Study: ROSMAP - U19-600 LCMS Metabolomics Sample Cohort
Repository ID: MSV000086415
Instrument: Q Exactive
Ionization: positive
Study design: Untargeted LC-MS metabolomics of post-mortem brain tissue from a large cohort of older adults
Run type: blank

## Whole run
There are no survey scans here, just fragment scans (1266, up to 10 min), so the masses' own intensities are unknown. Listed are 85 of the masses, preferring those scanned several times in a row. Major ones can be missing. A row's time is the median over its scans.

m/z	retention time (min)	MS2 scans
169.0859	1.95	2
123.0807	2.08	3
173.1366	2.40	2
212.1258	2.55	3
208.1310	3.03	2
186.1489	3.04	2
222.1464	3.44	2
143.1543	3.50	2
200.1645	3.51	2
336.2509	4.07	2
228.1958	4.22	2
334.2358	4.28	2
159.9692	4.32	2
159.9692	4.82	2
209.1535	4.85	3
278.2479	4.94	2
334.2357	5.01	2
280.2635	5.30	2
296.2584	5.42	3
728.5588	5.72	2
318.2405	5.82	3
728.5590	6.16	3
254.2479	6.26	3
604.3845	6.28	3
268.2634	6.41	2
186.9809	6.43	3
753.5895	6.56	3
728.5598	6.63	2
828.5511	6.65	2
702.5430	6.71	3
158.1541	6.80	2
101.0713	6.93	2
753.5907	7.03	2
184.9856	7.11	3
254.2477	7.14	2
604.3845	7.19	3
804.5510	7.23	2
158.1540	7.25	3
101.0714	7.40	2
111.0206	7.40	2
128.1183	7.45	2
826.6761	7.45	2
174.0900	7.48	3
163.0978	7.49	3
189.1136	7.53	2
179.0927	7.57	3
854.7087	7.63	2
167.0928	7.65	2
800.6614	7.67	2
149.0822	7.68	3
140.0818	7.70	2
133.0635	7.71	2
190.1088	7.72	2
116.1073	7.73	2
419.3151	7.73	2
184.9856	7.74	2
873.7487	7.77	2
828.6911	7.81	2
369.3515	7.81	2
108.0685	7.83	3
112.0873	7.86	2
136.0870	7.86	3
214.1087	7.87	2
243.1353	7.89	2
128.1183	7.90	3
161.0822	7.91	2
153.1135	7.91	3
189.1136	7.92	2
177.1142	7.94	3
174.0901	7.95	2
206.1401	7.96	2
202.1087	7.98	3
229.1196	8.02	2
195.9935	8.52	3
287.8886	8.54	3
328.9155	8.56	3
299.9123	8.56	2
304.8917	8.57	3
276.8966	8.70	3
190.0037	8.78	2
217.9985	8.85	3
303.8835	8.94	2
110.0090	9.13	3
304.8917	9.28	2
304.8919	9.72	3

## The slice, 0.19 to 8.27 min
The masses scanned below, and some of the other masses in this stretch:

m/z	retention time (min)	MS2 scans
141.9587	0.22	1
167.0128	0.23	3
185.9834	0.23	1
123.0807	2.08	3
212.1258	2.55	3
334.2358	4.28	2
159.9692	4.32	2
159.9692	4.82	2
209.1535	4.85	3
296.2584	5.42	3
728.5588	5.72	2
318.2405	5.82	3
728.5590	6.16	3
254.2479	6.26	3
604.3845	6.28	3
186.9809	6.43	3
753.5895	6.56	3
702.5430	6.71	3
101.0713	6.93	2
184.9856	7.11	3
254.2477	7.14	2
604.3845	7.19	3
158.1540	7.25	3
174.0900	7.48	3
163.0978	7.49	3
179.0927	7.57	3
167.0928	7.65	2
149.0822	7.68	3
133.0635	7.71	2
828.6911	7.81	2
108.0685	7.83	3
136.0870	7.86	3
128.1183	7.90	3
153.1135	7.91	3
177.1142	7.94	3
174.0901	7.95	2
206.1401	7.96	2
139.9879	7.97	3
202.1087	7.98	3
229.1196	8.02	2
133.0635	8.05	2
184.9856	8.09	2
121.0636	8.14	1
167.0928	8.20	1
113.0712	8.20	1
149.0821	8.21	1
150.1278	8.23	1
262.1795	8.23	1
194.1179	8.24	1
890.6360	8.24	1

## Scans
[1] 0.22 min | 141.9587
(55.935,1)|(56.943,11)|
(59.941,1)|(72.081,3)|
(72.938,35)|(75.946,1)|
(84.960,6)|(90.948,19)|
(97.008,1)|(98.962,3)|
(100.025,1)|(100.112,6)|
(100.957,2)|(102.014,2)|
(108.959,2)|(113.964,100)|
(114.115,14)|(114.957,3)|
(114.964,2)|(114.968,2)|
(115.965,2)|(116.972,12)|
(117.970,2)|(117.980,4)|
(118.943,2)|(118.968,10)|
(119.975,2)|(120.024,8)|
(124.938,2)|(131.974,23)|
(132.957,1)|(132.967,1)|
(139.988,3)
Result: Reads as inorganic or metal-containing ion.

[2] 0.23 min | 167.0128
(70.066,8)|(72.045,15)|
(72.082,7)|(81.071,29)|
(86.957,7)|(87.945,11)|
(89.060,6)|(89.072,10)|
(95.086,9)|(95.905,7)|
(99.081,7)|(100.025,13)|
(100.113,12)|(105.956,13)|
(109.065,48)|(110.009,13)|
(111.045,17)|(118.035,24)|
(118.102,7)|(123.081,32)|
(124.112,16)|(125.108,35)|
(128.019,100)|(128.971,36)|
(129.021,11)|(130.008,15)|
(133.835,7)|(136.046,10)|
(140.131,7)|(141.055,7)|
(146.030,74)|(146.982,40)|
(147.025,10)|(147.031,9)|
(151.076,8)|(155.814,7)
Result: Likely calcium adduct ion: CaC5H7N2O2+. This scan alone may not settle the call.

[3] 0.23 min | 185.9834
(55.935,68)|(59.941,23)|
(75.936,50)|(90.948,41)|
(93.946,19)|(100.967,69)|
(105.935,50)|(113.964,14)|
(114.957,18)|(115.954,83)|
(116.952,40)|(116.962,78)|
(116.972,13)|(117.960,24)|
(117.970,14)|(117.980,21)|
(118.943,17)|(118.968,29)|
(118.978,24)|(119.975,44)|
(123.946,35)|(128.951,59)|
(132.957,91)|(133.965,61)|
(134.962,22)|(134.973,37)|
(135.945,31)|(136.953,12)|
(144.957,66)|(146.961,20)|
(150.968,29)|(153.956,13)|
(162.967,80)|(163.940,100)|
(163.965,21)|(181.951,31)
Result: Reads as inorganic or metal-containing ion.

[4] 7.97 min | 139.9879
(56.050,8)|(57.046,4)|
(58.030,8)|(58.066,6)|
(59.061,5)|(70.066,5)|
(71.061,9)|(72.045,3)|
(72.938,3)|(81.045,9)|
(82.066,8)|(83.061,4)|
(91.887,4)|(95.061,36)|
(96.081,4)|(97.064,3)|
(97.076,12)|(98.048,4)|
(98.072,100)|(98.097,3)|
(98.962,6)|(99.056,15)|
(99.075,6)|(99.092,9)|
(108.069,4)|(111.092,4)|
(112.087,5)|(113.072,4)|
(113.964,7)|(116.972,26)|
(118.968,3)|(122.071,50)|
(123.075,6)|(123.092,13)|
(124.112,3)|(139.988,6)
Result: Reads as inorganic or metal-containing ion. This scan alone may not settle the call.

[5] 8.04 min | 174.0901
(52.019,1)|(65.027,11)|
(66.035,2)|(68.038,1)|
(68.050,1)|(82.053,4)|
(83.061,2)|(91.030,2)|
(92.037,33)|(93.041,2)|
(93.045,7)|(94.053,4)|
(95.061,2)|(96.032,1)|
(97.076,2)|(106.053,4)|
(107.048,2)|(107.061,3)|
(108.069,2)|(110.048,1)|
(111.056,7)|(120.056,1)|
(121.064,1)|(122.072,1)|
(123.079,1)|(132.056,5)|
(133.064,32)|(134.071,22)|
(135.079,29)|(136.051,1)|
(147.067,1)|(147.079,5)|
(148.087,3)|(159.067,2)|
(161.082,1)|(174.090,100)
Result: Precursor loses HCN to 147.079. No formula scored well. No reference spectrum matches.

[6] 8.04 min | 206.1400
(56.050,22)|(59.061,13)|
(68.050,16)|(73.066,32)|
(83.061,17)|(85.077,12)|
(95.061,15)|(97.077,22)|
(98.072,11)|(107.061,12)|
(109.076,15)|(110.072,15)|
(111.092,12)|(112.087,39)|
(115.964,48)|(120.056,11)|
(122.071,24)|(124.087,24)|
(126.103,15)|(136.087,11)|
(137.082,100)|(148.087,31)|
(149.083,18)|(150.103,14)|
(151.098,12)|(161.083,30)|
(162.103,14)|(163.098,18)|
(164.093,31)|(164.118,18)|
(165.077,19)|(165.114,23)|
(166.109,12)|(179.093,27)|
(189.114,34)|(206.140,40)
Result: Best ion formula, uncertain: C10H16N5+.
Assigned peaks: 56.050 C3H6N+; 59.061 C2H7N2+; 68.050 C4H6N+; 83.061 C4H7N2+; 85.077 C4H9N2+; 95.061 C5H7N2+; 97.077 C5H9N2+; 98.072 C4H8N3+; 107.061 C6H7N2+; 109.076 C6H9N2+; 110.072 C5H8N3+; 111.092 C6H11N2+; 112.087 C5H10N3+; 120.056 C6H6N3+; 122.071 C6H8N3+; 124.087 C6H10N3+; 126.103 C6H12N3+; 136.087 C7H10N3+; 137.082 C6H9N4+; 148.087 C8H10N3+; 149.083 C7H9N4+; 150.103 C8H12N3+; 151.098 C7H11N4+; 161.083 C8H9N4+; 162.103 C9H12N3+; 163.098 C8H11N4+; 164.093 C7H10N5+; 164.118 C9H14N3+; 165.114 C8H13N4+; 166.109 C7H12N5+; 189.114 C10H13N4+; 206.140 C10H16N5+ (precursor)

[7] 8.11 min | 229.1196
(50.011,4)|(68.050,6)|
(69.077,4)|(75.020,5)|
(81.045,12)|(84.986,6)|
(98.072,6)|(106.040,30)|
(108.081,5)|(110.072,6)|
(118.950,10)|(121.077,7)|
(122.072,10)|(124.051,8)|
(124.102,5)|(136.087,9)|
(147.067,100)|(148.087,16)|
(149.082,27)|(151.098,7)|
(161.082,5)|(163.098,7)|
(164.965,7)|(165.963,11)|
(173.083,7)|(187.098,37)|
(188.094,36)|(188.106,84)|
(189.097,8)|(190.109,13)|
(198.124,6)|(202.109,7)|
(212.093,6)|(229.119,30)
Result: Best ion formula, uncertain: C11H13N6+.
Assigned peaks: 68.050 C4H6N+; 81.045 C4H5N2+; 98.072 C4H8N3+; 106.040 C5H4N3+; 108.081 C7H10N+; 110.072 C5H8N3+; 121.077 C7H9N2+; 122.072 C6H8N3+; 136.087 C7H10N3+; 147.067 C7H7N4+; 148.087 C8H10N3+; 149.082 C7H9N4+; 151.098 C7H11N4+; 161.082 C8H9N4+; 163.098 C8H11N4+; 173.083 C9H9N4+; 187.098 C10H11N4+; 188.094 C9H10N5+; 188.106 C10H12N4+•; 202.109 C10H12N5+; 212.093 C11H10N5+; 229.119 C11H13N6+ (precursor)

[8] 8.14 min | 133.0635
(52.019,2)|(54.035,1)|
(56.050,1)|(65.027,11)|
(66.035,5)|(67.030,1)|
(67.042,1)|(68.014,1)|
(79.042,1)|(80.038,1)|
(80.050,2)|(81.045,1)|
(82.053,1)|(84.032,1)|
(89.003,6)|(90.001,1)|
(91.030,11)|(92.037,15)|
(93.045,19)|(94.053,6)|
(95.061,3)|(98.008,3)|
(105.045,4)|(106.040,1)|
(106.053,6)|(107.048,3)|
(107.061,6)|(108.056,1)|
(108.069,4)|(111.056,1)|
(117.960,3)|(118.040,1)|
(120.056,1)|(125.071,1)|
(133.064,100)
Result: Precursor loses HCN to 106.053. No formula scored well. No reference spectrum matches.

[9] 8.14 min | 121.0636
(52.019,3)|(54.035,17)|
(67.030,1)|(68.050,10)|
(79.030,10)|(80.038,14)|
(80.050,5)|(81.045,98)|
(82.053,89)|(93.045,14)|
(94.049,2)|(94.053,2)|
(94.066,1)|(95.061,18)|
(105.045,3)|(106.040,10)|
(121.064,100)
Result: No formula scored well. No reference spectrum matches.

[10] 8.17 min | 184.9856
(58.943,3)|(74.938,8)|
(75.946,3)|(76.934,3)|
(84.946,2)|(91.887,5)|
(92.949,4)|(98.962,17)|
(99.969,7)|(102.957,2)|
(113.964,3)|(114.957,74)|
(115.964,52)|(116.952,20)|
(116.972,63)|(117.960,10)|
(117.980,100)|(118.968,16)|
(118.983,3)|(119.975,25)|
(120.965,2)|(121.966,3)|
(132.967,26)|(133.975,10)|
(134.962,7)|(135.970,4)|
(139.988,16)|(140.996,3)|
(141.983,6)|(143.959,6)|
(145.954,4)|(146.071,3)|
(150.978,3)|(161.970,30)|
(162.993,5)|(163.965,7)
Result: Reads as inorganic or metal-containing ion.

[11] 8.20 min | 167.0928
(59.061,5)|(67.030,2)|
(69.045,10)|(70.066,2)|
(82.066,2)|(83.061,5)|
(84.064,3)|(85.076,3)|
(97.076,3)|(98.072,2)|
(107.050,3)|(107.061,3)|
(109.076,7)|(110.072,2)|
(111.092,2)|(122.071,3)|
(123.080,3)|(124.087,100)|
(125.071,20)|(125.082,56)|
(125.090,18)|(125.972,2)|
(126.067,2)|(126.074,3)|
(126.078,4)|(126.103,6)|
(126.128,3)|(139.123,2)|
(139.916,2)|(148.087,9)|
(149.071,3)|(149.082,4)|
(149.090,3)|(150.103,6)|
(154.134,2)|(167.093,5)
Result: Likely formula C7H10N4O ([M+H]+, ion C7H11N4O+).
Assigned peaks: 59.061 C2H7N2+; 69.045 C3H5N2+; 83.061 C4H7N2+; 109.076 C6H9N2+; 124.087 C6H10N3+; 125.071 C6H9N2O+; 125.082 C5H9N4+; 149.082 C7H9N4+; 167.093 C7H11N4O+ (precursor)
Ranked candidates for C7H10N4O [M+H]+: N-(2-amino-6-methylpyrimidin-4-yl)acetamide, CC(=O)Nc1cc(C)nc(N)n1 (6%); CC(=O)Nc1nnc(C)c(C)n1 (in silico) (5%); something else (89%)

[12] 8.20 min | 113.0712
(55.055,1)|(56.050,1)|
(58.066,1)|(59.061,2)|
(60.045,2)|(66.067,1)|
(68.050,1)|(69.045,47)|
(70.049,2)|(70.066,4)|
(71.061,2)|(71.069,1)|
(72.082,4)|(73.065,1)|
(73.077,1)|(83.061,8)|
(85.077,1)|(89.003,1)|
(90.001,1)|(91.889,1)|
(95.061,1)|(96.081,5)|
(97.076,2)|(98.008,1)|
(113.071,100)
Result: Likely formula C5H8N2O ([M+H]+, ion C5H9N2O+).
Assigned peaks: 59.061 C2H7N2+; 69.045 C3H5N2+; 70.066 C4H8N+; 83.061 C4H7N2+; 113.071 C5H9N2O+ (precursor)
Ranked candidates for C5H8N2O [M+H]+: OCCn1ccnc1 (28%); something else (72%)

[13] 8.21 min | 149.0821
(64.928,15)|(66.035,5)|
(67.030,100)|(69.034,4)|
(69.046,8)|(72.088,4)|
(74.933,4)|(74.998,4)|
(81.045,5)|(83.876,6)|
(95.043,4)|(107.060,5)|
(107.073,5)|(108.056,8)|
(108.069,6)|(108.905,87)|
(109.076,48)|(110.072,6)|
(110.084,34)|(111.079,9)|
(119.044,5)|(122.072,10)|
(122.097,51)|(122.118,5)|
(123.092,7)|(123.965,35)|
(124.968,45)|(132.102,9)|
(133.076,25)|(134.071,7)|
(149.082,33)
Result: Best ion formula, uncertain: C7H9N4+. Much of the strong signal is not assigned to this ion.

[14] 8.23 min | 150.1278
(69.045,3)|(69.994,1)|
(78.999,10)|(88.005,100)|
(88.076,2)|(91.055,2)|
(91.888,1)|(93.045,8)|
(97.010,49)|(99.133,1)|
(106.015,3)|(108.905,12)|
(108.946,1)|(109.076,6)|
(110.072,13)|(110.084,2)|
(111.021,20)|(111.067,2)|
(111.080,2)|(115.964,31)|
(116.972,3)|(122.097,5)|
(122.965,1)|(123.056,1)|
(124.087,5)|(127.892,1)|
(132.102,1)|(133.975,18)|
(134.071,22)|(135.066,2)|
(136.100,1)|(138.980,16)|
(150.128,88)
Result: Best ion formula, uncertain: C10H16N+. This spectrum alone may not be enough to confirm it. Much of the strong signal is not assigned to this ion.

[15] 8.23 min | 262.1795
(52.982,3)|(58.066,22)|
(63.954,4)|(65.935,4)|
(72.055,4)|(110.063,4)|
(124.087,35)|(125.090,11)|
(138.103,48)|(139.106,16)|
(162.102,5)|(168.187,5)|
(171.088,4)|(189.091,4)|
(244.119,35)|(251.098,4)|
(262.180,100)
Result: Composition C16H24NO2+; not identified further. This scan alone may not settle the call.

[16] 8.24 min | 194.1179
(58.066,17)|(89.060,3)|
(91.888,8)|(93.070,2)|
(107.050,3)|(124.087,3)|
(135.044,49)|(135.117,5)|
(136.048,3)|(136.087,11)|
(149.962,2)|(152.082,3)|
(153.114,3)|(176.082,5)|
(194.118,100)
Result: Best ion formula, uncertain: C11H16NO2+.
Assigned peaks: 58.066 C3H8N+; 93.070 C7H9+; 107.050 C7H7O+; 135.044 C8H7O2+; 135.117 C10H15+; 194.118 C11H16NO2+ (precursor)
Ranked candidates for C11H16NO2 [M]+: (4-carboxyphenyl)methyl-trimethylazanium, C[N+](C)(C)Cc1ccc(C(=O)O)cc1 (26%); (3-carboxyphenyl)methyl-trimethylazanium, C[N+](C)(C)Cc1cccc(C(=O)O)c1 (9%); something else (65%)

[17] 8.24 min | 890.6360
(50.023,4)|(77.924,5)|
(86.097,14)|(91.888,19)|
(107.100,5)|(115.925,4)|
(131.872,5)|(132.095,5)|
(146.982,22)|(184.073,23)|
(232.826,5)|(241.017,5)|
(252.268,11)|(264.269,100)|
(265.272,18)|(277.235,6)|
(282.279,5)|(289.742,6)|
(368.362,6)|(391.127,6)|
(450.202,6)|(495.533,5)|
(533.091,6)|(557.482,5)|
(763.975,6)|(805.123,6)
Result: Best ion formula, uncertain: C48H92NO11S+.
Assigned peaks: 86.097 C5H12N+; 252.268 C17H34N+; 264.269 C18H34N+; 391.127 C13H27O11S+; 450.202 C16H36NO11S+

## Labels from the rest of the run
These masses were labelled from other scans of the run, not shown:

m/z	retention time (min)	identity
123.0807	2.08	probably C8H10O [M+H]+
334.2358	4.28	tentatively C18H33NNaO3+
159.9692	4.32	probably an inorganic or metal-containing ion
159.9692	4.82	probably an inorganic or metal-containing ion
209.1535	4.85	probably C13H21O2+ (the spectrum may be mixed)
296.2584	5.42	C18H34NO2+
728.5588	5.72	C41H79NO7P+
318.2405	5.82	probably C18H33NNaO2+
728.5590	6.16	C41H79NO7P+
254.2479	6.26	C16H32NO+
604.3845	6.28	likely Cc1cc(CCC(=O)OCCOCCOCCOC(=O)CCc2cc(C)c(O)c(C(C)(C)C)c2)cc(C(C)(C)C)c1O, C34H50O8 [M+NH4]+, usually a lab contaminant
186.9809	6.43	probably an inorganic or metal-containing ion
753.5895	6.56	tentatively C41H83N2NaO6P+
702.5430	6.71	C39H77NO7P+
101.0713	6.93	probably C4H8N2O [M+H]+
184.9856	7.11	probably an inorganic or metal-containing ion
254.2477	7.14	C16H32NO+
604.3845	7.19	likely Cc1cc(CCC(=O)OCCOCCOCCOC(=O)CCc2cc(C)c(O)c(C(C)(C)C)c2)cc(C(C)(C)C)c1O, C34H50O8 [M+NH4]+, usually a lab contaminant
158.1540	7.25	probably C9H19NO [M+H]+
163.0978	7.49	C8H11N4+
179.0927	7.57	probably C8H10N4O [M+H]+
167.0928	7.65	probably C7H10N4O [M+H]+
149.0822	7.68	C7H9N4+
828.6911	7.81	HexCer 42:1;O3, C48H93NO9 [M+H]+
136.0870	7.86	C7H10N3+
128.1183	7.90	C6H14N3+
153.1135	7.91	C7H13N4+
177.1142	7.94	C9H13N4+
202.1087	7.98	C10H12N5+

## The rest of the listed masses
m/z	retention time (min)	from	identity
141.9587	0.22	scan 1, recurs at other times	probably an inorganic or metal-containing ion (perhaps background, or a peak's tail)
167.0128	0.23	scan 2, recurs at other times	probably a calcium adduct ion (perhaps background, or a peak's tail)
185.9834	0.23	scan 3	probably an inorganic or metal-containing ion
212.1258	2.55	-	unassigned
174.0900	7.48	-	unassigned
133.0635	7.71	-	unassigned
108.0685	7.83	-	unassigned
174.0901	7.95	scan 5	unassigned
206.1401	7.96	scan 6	tentatively C10H16N5+
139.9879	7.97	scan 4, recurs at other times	probably an inorganic or metal-containing ion (perhaps background, or a peak's tail)
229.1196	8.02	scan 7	tentatively C11H13N6+
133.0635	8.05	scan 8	unassigned
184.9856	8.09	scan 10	probably an inorganic or metal-containing ion
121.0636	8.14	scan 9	unassigned
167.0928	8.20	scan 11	probably C7H10N4O [M+H]+
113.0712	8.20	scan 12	probably C5H8N2O [M+H]+
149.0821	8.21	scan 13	tentatively C7H9N4+ (the spectrum may be mixed)
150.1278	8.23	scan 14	tentatively C10H16N+ (the spectrum may be mixed)
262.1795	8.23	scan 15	probably C16H24NO2+
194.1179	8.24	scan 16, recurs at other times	tentatively C11H16NO2+ (perhaps background, or a peak's tail)
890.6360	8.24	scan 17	tentatively C48H92NO11S+